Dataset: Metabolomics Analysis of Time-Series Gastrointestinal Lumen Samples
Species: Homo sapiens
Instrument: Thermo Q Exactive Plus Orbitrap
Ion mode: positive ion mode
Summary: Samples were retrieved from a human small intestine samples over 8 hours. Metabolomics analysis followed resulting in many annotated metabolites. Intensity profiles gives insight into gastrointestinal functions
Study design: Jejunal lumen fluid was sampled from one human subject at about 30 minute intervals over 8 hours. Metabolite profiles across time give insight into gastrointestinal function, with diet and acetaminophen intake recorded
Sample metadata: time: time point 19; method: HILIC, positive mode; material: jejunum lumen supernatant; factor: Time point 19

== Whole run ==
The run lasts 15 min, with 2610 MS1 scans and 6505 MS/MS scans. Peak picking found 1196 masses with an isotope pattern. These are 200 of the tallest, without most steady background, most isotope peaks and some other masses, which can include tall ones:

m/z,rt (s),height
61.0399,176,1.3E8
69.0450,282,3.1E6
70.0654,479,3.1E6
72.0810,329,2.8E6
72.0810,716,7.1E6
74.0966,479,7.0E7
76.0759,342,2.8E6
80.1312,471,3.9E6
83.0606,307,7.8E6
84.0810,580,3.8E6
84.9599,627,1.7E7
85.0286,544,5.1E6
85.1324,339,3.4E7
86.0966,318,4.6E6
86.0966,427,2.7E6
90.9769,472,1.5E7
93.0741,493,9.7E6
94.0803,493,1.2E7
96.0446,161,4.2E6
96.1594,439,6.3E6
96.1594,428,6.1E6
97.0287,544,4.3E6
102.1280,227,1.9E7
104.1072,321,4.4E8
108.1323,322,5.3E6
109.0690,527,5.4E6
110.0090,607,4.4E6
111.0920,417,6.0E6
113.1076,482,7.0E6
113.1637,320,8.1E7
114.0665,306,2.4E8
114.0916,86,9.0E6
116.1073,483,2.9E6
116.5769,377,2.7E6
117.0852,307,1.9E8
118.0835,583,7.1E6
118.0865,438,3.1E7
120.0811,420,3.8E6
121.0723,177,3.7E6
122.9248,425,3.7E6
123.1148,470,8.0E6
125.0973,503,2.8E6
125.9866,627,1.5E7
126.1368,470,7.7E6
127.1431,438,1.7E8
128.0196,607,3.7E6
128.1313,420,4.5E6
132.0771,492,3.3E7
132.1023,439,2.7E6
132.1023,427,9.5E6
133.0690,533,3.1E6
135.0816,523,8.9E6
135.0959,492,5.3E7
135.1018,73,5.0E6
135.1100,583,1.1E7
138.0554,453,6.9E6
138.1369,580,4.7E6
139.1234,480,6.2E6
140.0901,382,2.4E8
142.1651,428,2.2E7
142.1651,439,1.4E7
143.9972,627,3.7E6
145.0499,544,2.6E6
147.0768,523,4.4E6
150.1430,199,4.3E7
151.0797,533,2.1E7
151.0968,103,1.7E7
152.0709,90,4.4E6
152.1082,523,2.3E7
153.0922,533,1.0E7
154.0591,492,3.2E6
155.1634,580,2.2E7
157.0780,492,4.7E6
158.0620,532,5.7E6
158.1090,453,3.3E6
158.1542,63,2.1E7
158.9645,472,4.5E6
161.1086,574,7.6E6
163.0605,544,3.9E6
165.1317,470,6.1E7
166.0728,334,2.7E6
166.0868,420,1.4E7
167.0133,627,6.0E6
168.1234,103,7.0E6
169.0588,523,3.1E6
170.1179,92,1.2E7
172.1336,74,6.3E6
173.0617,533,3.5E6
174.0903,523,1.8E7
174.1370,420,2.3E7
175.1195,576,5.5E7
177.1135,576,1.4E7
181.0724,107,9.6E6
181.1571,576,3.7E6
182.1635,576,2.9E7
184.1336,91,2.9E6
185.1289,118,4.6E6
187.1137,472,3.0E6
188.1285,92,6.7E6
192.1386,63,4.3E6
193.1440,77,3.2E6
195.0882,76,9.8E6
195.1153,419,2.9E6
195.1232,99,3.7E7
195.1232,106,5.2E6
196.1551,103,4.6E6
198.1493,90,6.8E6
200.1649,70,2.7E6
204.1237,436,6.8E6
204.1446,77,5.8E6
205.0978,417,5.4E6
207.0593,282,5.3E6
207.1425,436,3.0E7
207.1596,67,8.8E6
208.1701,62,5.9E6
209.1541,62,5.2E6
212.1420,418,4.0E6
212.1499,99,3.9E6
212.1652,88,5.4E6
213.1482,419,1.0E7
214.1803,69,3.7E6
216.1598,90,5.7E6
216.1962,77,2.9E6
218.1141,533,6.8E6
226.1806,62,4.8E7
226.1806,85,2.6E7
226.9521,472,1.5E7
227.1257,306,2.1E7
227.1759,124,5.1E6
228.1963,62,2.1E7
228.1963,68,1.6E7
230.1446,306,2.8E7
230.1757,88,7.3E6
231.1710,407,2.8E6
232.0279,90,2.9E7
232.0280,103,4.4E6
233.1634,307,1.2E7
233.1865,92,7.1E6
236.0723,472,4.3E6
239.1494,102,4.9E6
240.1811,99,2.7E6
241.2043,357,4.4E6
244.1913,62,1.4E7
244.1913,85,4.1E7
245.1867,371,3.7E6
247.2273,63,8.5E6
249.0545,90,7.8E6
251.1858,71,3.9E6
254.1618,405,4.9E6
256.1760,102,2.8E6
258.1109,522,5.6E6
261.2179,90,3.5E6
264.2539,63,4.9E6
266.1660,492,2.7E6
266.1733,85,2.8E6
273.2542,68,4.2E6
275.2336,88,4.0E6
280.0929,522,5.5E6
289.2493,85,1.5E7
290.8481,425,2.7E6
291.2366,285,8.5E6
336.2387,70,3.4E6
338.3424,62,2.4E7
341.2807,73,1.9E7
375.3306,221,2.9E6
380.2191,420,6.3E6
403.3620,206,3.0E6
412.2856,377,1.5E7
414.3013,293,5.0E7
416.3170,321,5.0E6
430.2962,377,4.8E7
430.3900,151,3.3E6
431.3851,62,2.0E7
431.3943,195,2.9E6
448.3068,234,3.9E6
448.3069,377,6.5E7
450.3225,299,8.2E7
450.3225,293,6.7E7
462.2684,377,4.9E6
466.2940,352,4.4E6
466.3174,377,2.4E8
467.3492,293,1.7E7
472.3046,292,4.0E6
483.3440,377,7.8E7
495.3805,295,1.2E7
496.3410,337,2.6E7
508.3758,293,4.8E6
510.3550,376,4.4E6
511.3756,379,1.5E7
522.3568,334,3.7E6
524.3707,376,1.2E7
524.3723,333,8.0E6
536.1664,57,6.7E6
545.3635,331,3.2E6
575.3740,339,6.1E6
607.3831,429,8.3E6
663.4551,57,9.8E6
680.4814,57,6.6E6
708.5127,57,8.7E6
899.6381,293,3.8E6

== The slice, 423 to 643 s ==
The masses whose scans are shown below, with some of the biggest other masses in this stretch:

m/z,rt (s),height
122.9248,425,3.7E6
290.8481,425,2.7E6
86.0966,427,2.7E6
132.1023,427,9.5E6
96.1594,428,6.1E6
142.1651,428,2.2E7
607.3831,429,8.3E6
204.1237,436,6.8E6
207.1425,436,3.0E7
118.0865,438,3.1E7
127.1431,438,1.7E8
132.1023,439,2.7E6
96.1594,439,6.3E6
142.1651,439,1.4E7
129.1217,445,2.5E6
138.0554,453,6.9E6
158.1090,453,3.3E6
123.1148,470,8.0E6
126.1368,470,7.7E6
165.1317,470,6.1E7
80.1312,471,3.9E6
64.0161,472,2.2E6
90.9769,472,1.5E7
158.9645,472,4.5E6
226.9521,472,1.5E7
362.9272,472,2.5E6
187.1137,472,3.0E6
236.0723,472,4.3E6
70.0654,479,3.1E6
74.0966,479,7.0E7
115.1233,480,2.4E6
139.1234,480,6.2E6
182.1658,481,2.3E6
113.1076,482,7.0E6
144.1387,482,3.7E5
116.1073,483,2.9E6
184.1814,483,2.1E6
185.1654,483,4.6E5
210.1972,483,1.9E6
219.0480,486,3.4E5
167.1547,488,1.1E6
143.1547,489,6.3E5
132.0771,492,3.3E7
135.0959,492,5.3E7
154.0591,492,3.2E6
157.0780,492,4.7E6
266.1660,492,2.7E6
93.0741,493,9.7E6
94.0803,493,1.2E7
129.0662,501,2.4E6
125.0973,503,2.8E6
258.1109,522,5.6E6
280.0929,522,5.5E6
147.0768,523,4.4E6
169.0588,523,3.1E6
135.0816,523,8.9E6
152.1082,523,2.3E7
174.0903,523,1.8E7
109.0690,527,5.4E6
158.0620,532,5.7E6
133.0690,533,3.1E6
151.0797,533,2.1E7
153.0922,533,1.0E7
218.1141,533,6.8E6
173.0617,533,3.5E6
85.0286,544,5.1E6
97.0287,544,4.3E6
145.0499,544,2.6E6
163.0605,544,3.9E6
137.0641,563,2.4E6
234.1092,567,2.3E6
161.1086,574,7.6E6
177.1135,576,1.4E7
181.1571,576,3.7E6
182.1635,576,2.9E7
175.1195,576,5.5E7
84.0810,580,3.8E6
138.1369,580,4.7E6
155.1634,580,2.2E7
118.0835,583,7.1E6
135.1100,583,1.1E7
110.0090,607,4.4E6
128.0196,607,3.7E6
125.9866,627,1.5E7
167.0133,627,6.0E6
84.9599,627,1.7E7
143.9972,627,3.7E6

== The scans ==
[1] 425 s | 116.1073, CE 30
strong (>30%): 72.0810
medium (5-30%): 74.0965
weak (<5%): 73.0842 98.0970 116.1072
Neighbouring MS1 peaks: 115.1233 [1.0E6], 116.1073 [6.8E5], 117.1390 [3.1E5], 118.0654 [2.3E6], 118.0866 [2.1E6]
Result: The ion is C6H14NO+.
Peak formulas, by exact mass: 72.0810 C4H10N+ (loss of C2H4O) | 74.0965 C4H12N+ (loss of C2H2O) | 116.1072 C6H14NO+ precursor

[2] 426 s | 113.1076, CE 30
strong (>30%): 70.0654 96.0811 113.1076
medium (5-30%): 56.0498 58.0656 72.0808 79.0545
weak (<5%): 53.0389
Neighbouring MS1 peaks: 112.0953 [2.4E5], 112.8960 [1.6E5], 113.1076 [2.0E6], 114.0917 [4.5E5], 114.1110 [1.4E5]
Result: The ion is C6H13N2+.
Peak formulas, by exact mass: 56.0498 C3H6N+ (loss of C3H7N) | 58.0656 C3H8N+ (loss of C3H5N) | 70.0654 C4H8N+ (loss of C2H5N) | 72.0808 C4H10N+ (loss of C2H3N) | 96.0811 C6H10N+ (loss of NH3) | 113.1076 C6H13N2+ precursor

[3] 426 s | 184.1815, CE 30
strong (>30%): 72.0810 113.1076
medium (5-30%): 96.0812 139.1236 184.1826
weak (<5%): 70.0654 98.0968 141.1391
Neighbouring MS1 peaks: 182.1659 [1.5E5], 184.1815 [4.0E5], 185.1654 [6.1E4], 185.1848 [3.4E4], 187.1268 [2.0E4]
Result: The ion is C10H22N3+.
Peak formulas, by exact mass: 72.0810 C4H10N+ | 96.0812 C6H10N+ (loss of C4H12N2) | 113.1076 C6H13N2+ (loss of C4H9N) | 139.1236 C8H15N2+ (loss of C2H7N) | 184.1826 C10H22N3+ precursor

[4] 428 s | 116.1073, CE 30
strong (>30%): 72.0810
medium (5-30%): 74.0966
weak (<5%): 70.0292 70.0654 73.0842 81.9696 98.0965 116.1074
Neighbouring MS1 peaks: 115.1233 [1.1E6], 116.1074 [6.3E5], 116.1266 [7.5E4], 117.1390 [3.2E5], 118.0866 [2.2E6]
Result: The ion is C6H14NO+.
Peak formulas, by exact mass: 72.0810 C4H10N+ (loss of C2H4O) | 74.0966 C4H12N+ (loss of C2H2O) | 116.1074 C6H14NO+ precursor

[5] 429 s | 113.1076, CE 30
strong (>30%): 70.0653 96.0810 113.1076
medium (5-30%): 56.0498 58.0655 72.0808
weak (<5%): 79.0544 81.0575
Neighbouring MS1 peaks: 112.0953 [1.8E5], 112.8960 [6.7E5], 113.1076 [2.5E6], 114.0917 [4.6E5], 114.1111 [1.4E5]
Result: The ion is C6H13N2+.
Peak formulas, by exact mass: 56.0498 C3H6N+ (loss of C3H7N) | 58.0655 C3H8N+ (loss of C3H5N) | 70.0653 C4H8N+ (loss of C2H5N) | 72.0808 C4H10N+ (loss of C2H3N) | 96.0810 C6H10N+ (loss of NH3) | 113.1076 C6H13N2+ precursor

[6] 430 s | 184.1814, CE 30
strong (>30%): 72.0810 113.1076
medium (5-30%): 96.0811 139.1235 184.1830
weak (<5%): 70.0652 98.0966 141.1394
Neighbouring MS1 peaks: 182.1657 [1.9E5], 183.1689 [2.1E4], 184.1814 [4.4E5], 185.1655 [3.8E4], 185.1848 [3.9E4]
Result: The ion is C10H22N3+.
Peak formulas, by exact mass: 72.0810 C4H10N+ | 96.0811 C6H10N+ (loss of C4H12N2) | 113.1076 C6H13N2+ (loss of C4H9N) | 139.1235 C8H15N2+ (loss of C2H7N) | 184.1830 C10H22N3+ precursor

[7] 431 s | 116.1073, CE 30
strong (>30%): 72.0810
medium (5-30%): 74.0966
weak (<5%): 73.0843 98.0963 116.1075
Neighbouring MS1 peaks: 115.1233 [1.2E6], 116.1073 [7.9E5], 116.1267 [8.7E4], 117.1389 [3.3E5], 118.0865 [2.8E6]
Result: The ion is C6H14NO+.
Peak formulas, by exact mass: 72.0810 C4H10N+ (loss of C2H4O) | 74.0966 C4H12N+ (loss of C2H2O) | 116.1075 C6H14NO+ precursor

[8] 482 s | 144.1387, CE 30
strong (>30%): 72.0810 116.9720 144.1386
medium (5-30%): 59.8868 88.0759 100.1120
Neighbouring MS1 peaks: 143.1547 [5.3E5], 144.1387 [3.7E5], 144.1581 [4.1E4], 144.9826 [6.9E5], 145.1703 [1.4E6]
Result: C8H18NO+; most likely C8H17NO as [M+H]+. No structure assigned.
Peak formulas, by exact mass: 72.0810 C4H10N+ (loss of C4H8O) | 88.0759 C4H10NO+ (loss of C4H8) | 100.1120 C6H14N+ (loss of C2H4O) | 144.1386 C8H18NO+ precursor

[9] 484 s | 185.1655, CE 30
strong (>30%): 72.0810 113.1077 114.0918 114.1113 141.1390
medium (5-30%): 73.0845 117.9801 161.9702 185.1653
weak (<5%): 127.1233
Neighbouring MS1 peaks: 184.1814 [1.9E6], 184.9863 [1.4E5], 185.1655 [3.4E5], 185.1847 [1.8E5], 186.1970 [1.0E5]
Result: The ion is C10H21N2O+.
Peak formulas, by exact mass: 72.0810 C4H10N+ | 113.1077 C6H13N2+ (loss of C4H8O) | 114.0918 C6H12NO+ (loss of C4H9N) | 127.1233 C7H15N2+ (loss of C3H6O) | 141.1390 C8H17N2+ (loss of C2H4O) | 185.1653 C10H21N2O+ precursor

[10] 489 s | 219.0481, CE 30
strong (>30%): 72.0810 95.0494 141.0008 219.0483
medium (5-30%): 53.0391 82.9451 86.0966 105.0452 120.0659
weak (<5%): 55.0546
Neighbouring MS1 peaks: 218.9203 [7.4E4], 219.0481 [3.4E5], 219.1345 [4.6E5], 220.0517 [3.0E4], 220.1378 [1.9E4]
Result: Mass differences fit C6H6 to 141.0008. Fragments with one fitting formula: 95.0494 C6H7O+, 53.0391 C4H5+. The spectrum may be mixed.

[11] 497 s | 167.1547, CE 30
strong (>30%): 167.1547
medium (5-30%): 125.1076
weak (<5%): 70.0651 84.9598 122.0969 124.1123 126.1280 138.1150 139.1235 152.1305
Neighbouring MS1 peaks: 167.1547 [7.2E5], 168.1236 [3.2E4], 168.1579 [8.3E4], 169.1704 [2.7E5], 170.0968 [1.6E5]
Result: The ion is C10H19N2+.
Peak formulas, by exact mass: 70.0651 C4H8N+ (loss of C6H11N) | 122.0969 C8H12N+ (loss of C2H7N) | 124.1123 C8H14N+ (loss of C2H5N) | 125.1076 C7H13N2+ (loss of C3H6) | 126.1280 C8H16N+ (loss of C2H3N) | 139.1235 C8H15N2+ (loss of C2H4) | 167.1547 C10H19N2+ precursor

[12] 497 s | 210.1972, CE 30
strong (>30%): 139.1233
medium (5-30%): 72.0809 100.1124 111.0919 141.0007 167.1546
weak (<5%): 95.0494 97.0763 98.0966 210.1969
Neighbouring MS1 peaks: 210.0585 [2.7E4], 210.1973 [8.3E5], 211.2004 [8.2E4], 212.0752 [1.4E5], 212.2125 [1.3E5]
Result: The ion is C12H24N3+.
Peak formulas, by exact mass: 72.0809 C4H10N+ | 97.0763 C5H9N2+ | 98.0966 C6H12N+ | 100.1124 C6H14N+ | 111.0919 C6H11N2+ (loss of C6H13N) | 139.1233 C8H15N2+ (loss of C4H9N) | 167.1546 C10H19N2+ (loss of C2H5N) | 210.1969 C12H24N3+ precursor

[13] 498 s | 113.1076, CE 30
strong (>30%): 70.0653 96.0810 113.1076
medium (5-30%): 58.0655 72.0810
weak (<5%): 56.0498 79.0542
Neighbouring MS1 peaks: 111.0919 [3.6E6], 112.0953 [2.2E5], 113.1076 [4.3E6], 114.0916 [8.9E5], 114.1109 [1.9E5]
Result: The ion is C6H13N2+.
Peak formulas, by exact mass: 56.0498 C3H6N+ (loss of C3H7N) | 58.0655 C3H8N+ (loss of C3H5N) | 70.0653 C4H8N+ (loss of C2H5N) | 72.0810 C4H10N+ (loss of C2H3N) | 96.0810 C6H10N+ (loss of NH3) | 113.1076 C6H13N2+ precursor

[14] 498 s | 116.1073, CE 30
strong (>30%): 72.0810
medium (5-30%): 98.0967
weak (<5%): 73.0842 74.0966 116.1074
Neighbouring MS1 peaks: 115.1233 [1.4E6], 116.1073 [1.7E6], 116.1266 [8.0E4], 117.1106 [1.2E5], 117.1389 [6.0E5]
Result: The ion is C6H14NO+.
Peak formulas, by exact mass: 72.0810 C4H10N+ (loss of C2H4O) | 98.0967 C6H12N+ (loss of H2O) | 116.1074 C6H14NO+ precursor

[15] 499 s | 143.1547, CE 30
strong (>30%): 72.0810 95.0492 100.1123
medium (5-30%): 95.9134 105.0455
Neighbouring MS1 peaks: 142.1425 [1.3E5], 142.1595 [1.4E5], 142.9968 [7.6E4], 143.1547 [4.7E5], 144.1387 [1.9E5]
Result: The ion is C8H19N2+.
Peak formulas, by exact mass: 72.0810 C4H10N+ (loss of C4H9N) | 100.1123 C6H14N+ (loss of C2H5N)

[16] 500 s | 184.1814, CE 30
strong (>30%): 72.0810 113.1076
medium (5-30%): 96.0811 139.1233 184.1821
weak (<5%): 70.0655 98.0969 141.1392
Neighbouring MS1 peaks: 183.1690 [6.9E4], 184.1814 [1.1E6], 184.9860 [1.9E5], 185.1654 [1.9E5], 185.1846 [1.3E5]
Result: The ion is C10H22N3+.
Peak formulas, by exact mass: 72.0810 C4H10N+ | 96.0811 C6H10N+ (loss of C4H12N2) | 113.1076 C6H13N2+ (loss of C4H9N) | 139.1233 C8H15N2+ (loss of C2H7N) | 184.1821 C10H22N3+ precursor

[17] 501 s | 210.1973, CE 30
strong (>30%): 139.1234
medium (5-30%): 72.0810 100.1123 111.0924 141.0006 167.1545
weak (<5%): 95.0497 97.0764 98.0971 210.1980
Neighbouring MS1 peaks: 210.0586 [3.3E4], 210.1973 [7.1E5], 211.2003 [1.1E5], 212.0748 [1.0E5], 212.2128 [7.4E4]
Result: The ion is C12H24N3+.
Peak formulas, by exact mass: 72.0810 C4H10N+ | 98.0971 C6H12N+ | 100.1123 C6H14N+ | 111.0924 C6H11N2+ (loss of C6H13N) | 139.1234 C8H15N2+ (loss of C4H9N) | 167.1545 C10H19N2+ (loss of C2H5N) | 210.1980 C12H24N3+ precursor

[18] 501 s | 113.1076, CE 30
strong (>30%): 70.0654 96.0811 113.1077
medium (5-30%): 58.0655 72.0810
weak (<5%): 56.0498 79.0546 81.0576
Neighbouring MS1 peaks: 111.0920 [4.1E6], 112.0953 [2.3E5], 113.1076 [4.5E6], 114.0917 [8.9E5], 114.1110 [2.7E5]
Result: The ion is C6H13N2+.
Peak formulas, by exact mass: 56.0498 C3H6N+ (loss of C3H7N) | 58.0655 C3H8N+ (loss of C3H5N) | 70.0654 C4H8N+ (loss of C2H5N) | 72.0810 C4H10N+ (loss of C2H3N) | 96.0811 C6H10N+ (loss of NH3) | 113.1077 C6H13N2+ precursor

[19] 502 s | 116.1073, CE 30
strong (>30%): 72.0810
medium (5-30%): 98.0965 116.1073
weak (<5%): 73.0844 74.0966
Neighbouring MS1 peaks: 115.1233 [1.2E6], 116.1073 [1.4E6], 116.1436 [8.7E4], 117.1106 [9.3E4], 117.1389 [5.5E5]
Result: The ion is C6H14NO+.
Peak formulas, by exact mass: 72.0810 C4H10N+ (loss of C2H4O) | 74.0966 C4H12N+ (loss of C2H2O) | 98.0965 C6H12N+ (loss of H2O) | 116.1073 C6H14NO+ precursor

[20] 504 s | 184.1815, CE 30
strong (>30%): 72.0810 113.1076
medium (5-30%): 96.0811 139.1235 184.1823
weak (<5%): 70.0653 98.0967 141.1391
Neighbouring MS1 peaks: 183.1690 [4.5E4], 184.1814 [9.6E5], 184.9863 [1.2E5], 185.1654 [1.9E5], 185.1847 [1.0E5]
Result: The ion is C10H22N3+.
Peak formulas, by exact mass: 72.0810 C4H10N+ | 96.0811 C6H10N+ (loss of C4H12N2) | 113.1076 C6H13N2+ (loss of C4H9N) | 139.1235 C8H15N2+ (loss of C2H7N) | 184.1823 C10H22N3+ precursor

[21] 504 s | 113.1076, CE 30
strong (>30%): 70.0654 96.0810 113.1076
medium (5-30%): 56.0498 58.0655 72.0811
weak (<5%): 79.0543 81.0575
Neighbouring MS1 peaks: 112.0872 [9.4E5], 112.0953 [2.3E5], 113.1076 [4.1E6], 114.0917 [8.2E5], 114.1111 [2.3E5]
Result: The ion is C6H13N2+.
Peak formulas, by exact mass: 56.0498 C3H6N+ (loss of C3H7N) | 58.0655 C3H8N+ (loss of C3H5N) | 70.0654 C4H8N+ (loss of C2H5N) | 72.0811 C4H10N+ (loss of C2H3N) | 96.0810 C6H10N+ (loss of NH3) | 113.1076 C6H13N2+ precursor

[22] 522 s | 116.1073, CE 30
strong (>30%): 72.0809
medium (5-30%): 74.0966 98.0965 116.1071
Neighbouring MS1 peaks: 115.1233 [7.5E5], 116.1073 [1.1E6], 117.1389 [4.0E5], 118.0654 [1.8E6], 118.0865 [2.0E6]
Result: The ion is C6H14NO+.
Peak formulas, by exact mass: 72.0809 C4H10N+ (loss of C2H4O) | 74.0966 C4H12N+ (loss of C2H2O) | 98.0965 C6H12N+ (loss of H2O) | 116.1071 C6H14NO+ precursor

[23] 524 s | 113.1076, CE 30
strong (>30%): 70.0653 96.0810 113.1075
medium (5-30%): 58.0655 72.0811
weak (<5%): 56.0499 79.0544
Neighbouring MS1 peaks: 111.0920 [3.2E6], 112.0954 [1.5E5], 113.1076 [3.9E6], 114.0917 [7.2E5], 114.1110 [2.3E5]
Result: The ion is C6H13N2+.
Peak formulas, by exact mass: 56.0499 C3H6N+ (loss of C3H7N) | 58.0655 C3H8N+ (loss of C3H5N) | 70.0653 C4H8N+ (loss of C2H5N) | 72.0811 C4H10N+ (loss of C2H3N) | 96.0810 C6H10N+ (loss of NH3) | 113.1075 C6H13N2+ precursor

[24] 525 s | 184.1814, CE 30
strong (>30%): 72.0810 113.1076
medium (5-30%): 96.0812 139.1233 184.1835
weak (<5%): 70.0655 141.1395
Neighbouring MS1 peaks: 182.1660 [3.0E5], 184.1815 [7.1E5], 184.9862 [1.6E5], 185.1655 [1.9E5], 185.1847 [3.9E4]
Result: The ion is C10H22N3+.
Peak formulas, by exact mass: 70.0655 C4H8N+ | 72.0810 C4H10N+ | 96.0812 C6H10N+ (loss of C4H12N2) | 113.1076 C6H13N2+ (loss of C4H9N) | 139.1233 C8H15N2+ (loss of C2H7N)

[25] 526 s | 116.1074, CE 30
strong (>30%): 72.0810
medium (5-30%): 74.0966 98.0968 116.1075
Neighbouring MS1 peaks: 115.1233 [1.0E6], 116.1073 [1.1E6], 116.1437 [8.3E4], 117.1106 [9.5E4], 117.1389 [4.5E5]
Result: The ion is C6H14NO+.
Peak formulas, by exact mass: 72.0810 C4H10N+ (loss of C2H4O) | 74.0966 C4H12N+ (loss of C2H2O) | 98.0968 C6H12N+ (loss of H2O) | 116.1075 C6H14NO+ precursor

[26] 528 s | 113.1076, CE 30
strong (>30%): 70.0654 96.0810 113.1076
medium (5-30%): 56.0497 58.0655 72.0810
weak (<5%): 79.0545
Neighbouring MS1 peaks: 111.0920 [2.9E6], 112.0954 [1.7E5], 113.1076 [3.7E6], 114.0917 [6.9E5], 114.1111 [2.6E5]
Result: The ion is C6H13N2+.
Peak formulas, by exact mass: 56.0497 C3H6N+ (loss of C3H7N) | 58.0655 C3H8N+ (loss of C3H5N) | 70.0654 C4H8N+ (loss of C2H5N) | 72.0810 C4H10N+ (loss of C2H3N) | 96.0810 C6H10N+ (loss of NH3) | 113.1076 C6H13N2+ precursor

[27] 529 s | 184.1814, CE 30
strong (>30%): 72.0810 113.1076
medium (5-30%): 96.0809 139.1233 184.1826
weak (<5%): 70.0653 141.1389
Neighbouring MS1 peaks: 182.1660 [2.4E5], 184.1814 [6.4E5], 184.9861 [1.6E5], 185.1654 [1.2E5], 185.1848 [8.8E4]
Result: The ion is C10H22N3+.
Peak formulas, by exact mass: 72.0810 C4H10N+ | 96.0809 C6H10N+ (loss of C4H12N2) | 113.1076 C6H13N2+ (loss of C4H9N) | 139.1233 C8H15N2+ (loss of C2H7N) | 184.1826 C10H22N3+ precursor

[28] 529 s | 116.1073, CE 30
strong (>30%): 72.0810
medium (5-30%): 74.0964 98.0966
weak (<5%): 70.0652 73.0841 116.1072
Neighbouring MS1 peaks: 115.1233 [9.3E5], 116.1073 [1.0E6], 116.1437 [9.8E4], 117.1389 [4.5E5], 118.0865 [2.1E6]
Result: The ion is C6H14NO+.
Peak formulas, by exact mass: 72.0810 C4H10N+ (loss of C2H4O) | 74.0964 C4H12N+ (loss of C2H2O) | 98.0966 C6H12N+ (loss of H2O) | 116.1072 C6H14NO+ precursor

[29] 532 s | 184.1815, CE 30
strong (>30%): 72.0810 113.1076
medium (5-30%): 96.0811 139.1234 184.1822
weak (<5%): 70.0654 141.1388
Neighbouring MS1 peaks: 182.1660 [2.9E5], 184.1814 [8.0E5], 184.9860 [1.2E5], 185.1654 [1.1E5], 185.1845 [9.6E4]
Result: The ion is C10H22N3+.
Peak formulas, by exact mass: 72.0810 C4H10N+ | 96.0811 C6H10N+ (loss of C4H12N2) | 113.1076 C6H13N2+ (loss of C4H9N) | 139.1234 C8H15N2+ (loss of C2H7N) | 141.1388 C8H17N2+ (loss of C2H5N) | 184.1822 C10H22N3+ precursor

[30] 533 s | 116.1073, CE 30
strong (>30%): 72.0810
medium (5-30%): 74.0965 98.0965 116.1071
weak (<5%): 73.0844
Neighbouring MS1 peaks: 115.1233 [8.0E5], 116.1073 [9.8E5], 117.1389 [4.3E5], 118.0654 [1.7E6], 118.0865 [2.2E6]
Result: The ion is C6H14NO+.
Peak formulas, by exact mass: 72.0810 C4H10N+ (loss of C2H4O) | 74.0965 C4H12N+ (loss of C2H2O) | 98.0965 C6H12N+ (loss of H2O) | 116.1071 C6H14NO+ precursor

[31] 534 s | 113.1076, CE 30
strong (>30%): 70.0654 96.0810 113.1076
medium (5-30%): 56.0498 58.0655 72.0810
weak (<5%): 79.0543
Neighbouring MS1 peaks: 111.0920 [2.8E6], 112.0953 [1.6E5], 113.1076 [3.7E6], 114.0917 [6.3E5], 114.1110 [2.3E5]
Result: The ion is C6H13N2+.
Peak formulas, by exact mass: 56.0498 C3H6N+ (loss of C3H7N) | 58.0655 C3H8N+ (loss of C3H5N) | 70.0654 C4H8N+ (loss of C2H5N) | 72.0810 C4H10N+ (loss of C2H3N) | 96.0810 C6H10N+ (loss of NH3) | 113.1076 C6H13N2+ precursor

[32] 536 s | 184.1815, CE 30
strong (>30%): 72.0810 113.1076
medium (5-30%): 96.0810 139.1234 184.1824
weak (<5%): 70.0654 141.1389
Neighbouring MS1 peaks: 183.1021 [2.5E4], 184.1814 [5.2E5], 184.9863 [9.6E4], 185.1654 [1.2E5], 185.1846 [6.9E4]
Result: The ion is C10H22N3+.
Peak formulas, by exact mass: 70.0654 C4H8N+ | 72.0810 C4H10N+ | 96.0810 C6H10N+ (loss of C4H12N2) | 113.1076 C6H13N2+ (loss of C4H9N) | 139.1234 C8H15N2+ (loss of C2H7N) | 184.1824 C10H22N3+ precursor

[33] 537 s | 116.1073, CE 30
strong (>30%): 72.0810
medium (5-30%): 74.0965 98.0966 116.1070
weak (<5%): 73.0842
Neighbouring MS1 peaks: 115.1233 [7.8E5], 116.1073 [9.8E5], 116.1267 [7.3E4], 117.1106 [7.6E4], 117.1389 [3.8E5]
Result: The ion is C6H14NO+.
Peak formulas, by exact mass: 72.0810 C4H10N+ (loss of C2H4O) | 74.0965 C4H12N+ (loss of C2H2O) | 98.0966 C6H12N+ (loss of H2O) | 116.1070 C6H14NO+ precursor

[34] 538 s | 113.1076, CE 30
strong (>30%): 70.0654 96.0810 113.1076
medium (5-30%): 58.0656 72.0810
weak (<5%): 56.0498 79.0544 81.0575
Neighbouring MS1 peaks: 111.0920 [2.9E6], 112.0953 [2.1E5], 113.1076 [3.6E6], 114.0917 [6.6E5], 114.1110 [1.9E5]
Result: The ion is C6H13N2+.
Peak formulas, by exact mass: 56.0498 C3H6N+ (loss of C3H7N) | 58.0656 C3H8N+ (loss of C3H5N) | 70.0654 C4H8N+ (loss of C2H5N) | 72.0810 C4H10N+ (loss of C2H3N) | 96.0810 C6H10N+ (loss of NH3) | 113.1076 C6H13N2+ precursor

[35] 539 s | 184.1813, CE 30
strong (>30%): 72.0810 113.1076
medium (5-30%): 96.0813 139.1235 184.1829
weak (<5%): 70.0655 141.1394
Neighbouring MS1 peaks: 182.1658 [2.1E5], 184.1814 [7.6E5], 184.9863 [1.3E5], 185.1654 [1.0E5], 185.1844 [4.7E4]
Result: The ion is C10H22N3+.
Peak formulas, by exact mass: 70.0655 C4H8N+ | 72.0810 C4H10N+ | 96.0813 C6H10N+ (loss of C4H12N2) | 113.1076 C6H13N2+ (loss of C4H9N) | 139.1235 C8H15N2+ (loss of C2H7N) | 184.1829 C10H22N3+ precursor

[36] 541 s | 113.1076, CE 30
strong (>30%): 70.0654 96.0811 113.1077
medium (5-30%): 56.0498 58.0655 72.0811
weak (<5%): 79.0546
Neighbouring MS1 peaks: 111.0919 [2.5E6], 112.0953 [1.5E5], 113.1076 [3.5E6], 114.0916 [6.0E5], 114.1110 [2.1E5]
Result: The ion is C6H13N2+.
Peak formulas, by exact mass: 56.0498 C3H6N+ (loss of C3H7N) | 58.0655 C3H8N+ (loss of C3H5N) | 70.0654 C4H8N+ (loss of C2H5N) | 72.0811 C4H10N+ (loss of C2H3N) | 96.0811 C6H10N+ (loss of NH3) | 113.1077 C6H13N2+ precursor

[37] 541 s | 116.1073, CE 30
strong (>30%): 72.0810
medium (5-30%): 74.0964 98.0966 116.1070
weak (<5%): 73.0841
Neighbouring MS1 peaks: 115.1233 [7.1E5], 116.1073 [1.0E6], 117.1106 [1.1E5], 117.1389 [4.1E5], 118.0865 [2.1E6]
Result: The ion is C6H14NO+.
Peak formulas, by exact mass: 72.0810 C4H10N+ (loss of C2H4O) | 74.0964 C4H12N+ (loss of C2H2O) | 98.0966 C6H12N+ (loss of H2O) | 116.1070 C6H14NO+ precursor

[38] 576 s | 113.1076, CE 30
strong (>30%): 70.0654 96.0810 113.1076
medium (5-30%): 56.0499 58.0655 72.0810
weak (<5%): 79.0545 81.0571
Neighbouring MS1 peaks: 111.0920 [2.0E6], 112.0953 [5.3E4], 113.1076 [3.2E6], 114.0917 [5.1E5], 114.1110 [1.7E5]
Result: C6H13N2+; most likely C6H12N2 as [M+H]+. No structure assigned.
Peak formulas, by exact mass: 56.0499 C3H6N+ (loss of C3H7N) | 58.0655 C3H8N+ (loss of C3H5N) | 70.0654 C4H8N+ (loss of C2H5N) | 72.0810 C4H10N+ (loss of C2H3N) | 96.0810 C6H10N+ (loss of NH3) | 113.1076 C6H13N2+ precursor

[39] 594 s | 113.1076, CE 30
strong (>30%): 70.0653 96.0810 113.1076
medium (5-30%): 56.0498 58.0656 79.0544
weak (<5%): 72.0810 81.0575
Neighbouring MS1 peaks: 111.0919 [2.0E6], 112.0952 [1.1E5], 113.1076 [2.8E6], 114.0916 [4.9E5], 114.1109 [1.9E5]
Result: The ion is C6H13N2+.
Peak formulas, by exact mass: 56.0498 C3H6N+ (loss of C3H7N) | 58.0656 C3H8N+ (loss of C3H5N) | 70.0653 C4H8N+ (loss of C2H5N) | 72.0810 C4H10N+ (loss of C2H3N) | 96.0810 C6H10N+ (loss of NH3) | 113.1076 C6H13N2+ precursor

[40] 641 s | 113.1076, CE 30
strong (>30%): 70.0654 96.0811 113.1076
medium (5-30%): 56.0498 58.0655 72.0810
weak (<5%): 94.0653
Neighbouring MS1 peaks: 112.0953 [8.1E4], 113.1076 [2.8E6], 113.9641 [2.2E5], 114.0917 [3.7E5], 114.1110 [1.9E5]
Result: The ion is C6H13N2+.
Peak formulas, by exact mass: 56.0498 C3H6N+ (loss of C3H7N) | 58.0655 C3H8N+ (loss of C3H5N) | 70.0654 C4H8N+ (loss of C2H5N) | 72.0810 C4H10N+ (loss of C2H3N) | 96.0811 C6H10N+ (loss of NH3) | 113.1076 C6H13N2+ precursor

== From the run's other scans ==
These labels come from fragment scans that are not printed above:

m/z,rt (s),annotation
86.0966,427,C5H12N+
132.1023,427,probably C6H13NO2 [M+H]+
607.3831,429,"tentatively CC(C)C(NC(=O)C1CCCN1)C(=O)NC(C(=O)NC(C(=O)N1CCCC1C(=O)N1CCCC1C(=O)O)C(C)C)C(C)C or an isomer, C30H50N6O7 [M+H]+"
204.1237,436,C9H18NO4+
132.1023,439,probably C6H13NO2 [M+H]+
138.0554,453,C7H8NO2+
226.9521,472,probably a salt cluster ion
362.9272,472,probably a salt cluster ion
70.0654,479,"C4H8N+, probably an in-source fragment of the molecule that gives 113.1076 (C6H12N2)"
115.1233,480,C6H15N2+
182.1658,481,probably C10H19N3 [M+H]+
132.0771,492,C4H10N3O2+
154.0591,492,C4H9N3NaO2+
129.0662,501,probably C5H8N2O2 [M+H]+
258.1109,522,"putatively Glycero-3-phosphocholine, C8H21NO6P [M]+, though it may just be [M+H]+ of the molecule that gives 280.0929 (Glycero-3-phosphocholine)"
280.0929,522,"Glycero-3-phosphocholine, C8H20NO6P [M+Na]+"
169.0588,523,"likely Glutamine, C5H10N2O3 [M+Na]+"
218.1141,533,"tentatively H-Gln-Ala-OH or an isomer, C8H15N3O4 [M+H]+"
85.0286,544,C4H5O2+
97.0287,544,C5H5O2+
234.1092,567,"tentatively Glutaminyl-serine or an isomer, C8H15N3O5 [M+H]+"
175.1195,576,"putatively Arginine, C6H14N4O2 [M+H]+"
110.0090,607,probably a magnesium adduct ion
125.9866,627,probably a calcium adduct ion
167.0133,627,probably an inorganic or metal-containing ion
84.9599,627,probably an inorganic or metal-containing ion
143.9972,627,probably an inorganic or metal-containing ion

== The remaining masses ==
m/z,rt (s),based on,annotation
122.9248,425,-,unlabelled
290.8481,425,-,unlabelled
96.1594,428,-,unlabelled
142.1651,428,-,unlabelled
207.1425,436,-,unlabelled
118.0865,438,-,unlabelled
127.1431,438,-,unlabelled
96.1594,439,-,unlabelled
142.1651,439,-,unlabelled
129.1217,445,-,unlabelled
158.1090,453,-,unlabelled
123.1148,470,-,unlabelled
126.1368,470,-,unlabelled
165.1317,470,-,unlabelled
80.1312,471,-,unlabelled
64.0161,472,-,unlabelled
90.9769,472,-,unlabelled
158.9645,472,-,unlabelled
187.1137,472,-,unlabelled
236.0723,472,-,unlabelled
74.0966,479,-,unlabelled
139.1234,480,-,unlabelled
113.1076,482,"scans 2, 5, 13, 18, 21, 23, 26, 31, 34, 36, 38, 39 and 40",probably C6H12N2 [M+H]+
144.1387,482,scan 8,probably C8H17NO [M+H]+
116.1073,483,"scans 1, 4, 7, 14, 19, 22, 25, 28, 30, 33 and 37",C6H14NO+
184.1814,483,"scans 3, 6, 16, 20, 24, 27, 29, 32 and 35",C10H22N3+
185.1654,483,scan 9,C10H21N2O+
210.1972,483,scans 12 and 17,C12H24N3+
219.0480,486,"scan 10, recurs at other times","unlabelled (perhaps background, or a peak's tail)"
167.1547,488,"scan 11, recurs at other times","C10H19N2+ (perhaps background, or a peak's tail)"
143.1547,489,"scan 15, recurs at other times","C8H19N2+ (perhaps background, or a peak's tail)"
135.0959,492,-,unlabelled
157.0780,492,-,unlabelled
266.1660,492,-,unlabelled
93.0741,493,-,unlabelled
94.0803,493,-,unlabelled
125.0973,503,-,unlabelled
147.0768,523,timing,probably [M+H]+ of the molecule that gives 169.0588 (likely Glutamine)
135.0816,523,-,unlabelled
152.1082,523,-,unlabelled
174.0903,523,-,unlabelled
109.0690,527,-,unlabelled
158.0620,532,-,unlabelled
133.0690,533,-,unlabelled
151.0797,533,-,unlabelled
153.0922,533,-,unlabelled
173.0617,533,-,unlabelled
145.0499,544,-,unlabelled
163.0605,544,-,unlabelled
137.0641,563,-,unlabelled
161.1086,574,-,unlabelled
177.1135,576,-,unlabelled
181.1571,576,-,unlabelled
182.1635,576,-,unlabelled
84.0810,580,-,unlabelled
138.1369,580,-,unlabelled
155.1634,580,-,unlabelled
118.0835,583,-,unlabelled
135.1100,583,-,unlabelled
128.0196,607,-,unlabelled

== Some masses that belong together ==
- At 482 s, 2 masses probably come from one molecule, C6H12N2: 113.1076 [M+H]+ and 70.0654 fragment.
- At 523 s, 2 masses probably come from one molecule, likely Glutamine (C5H10N2O3): 169.0588 [M+Na]+ and 147.0768 [M+H]+.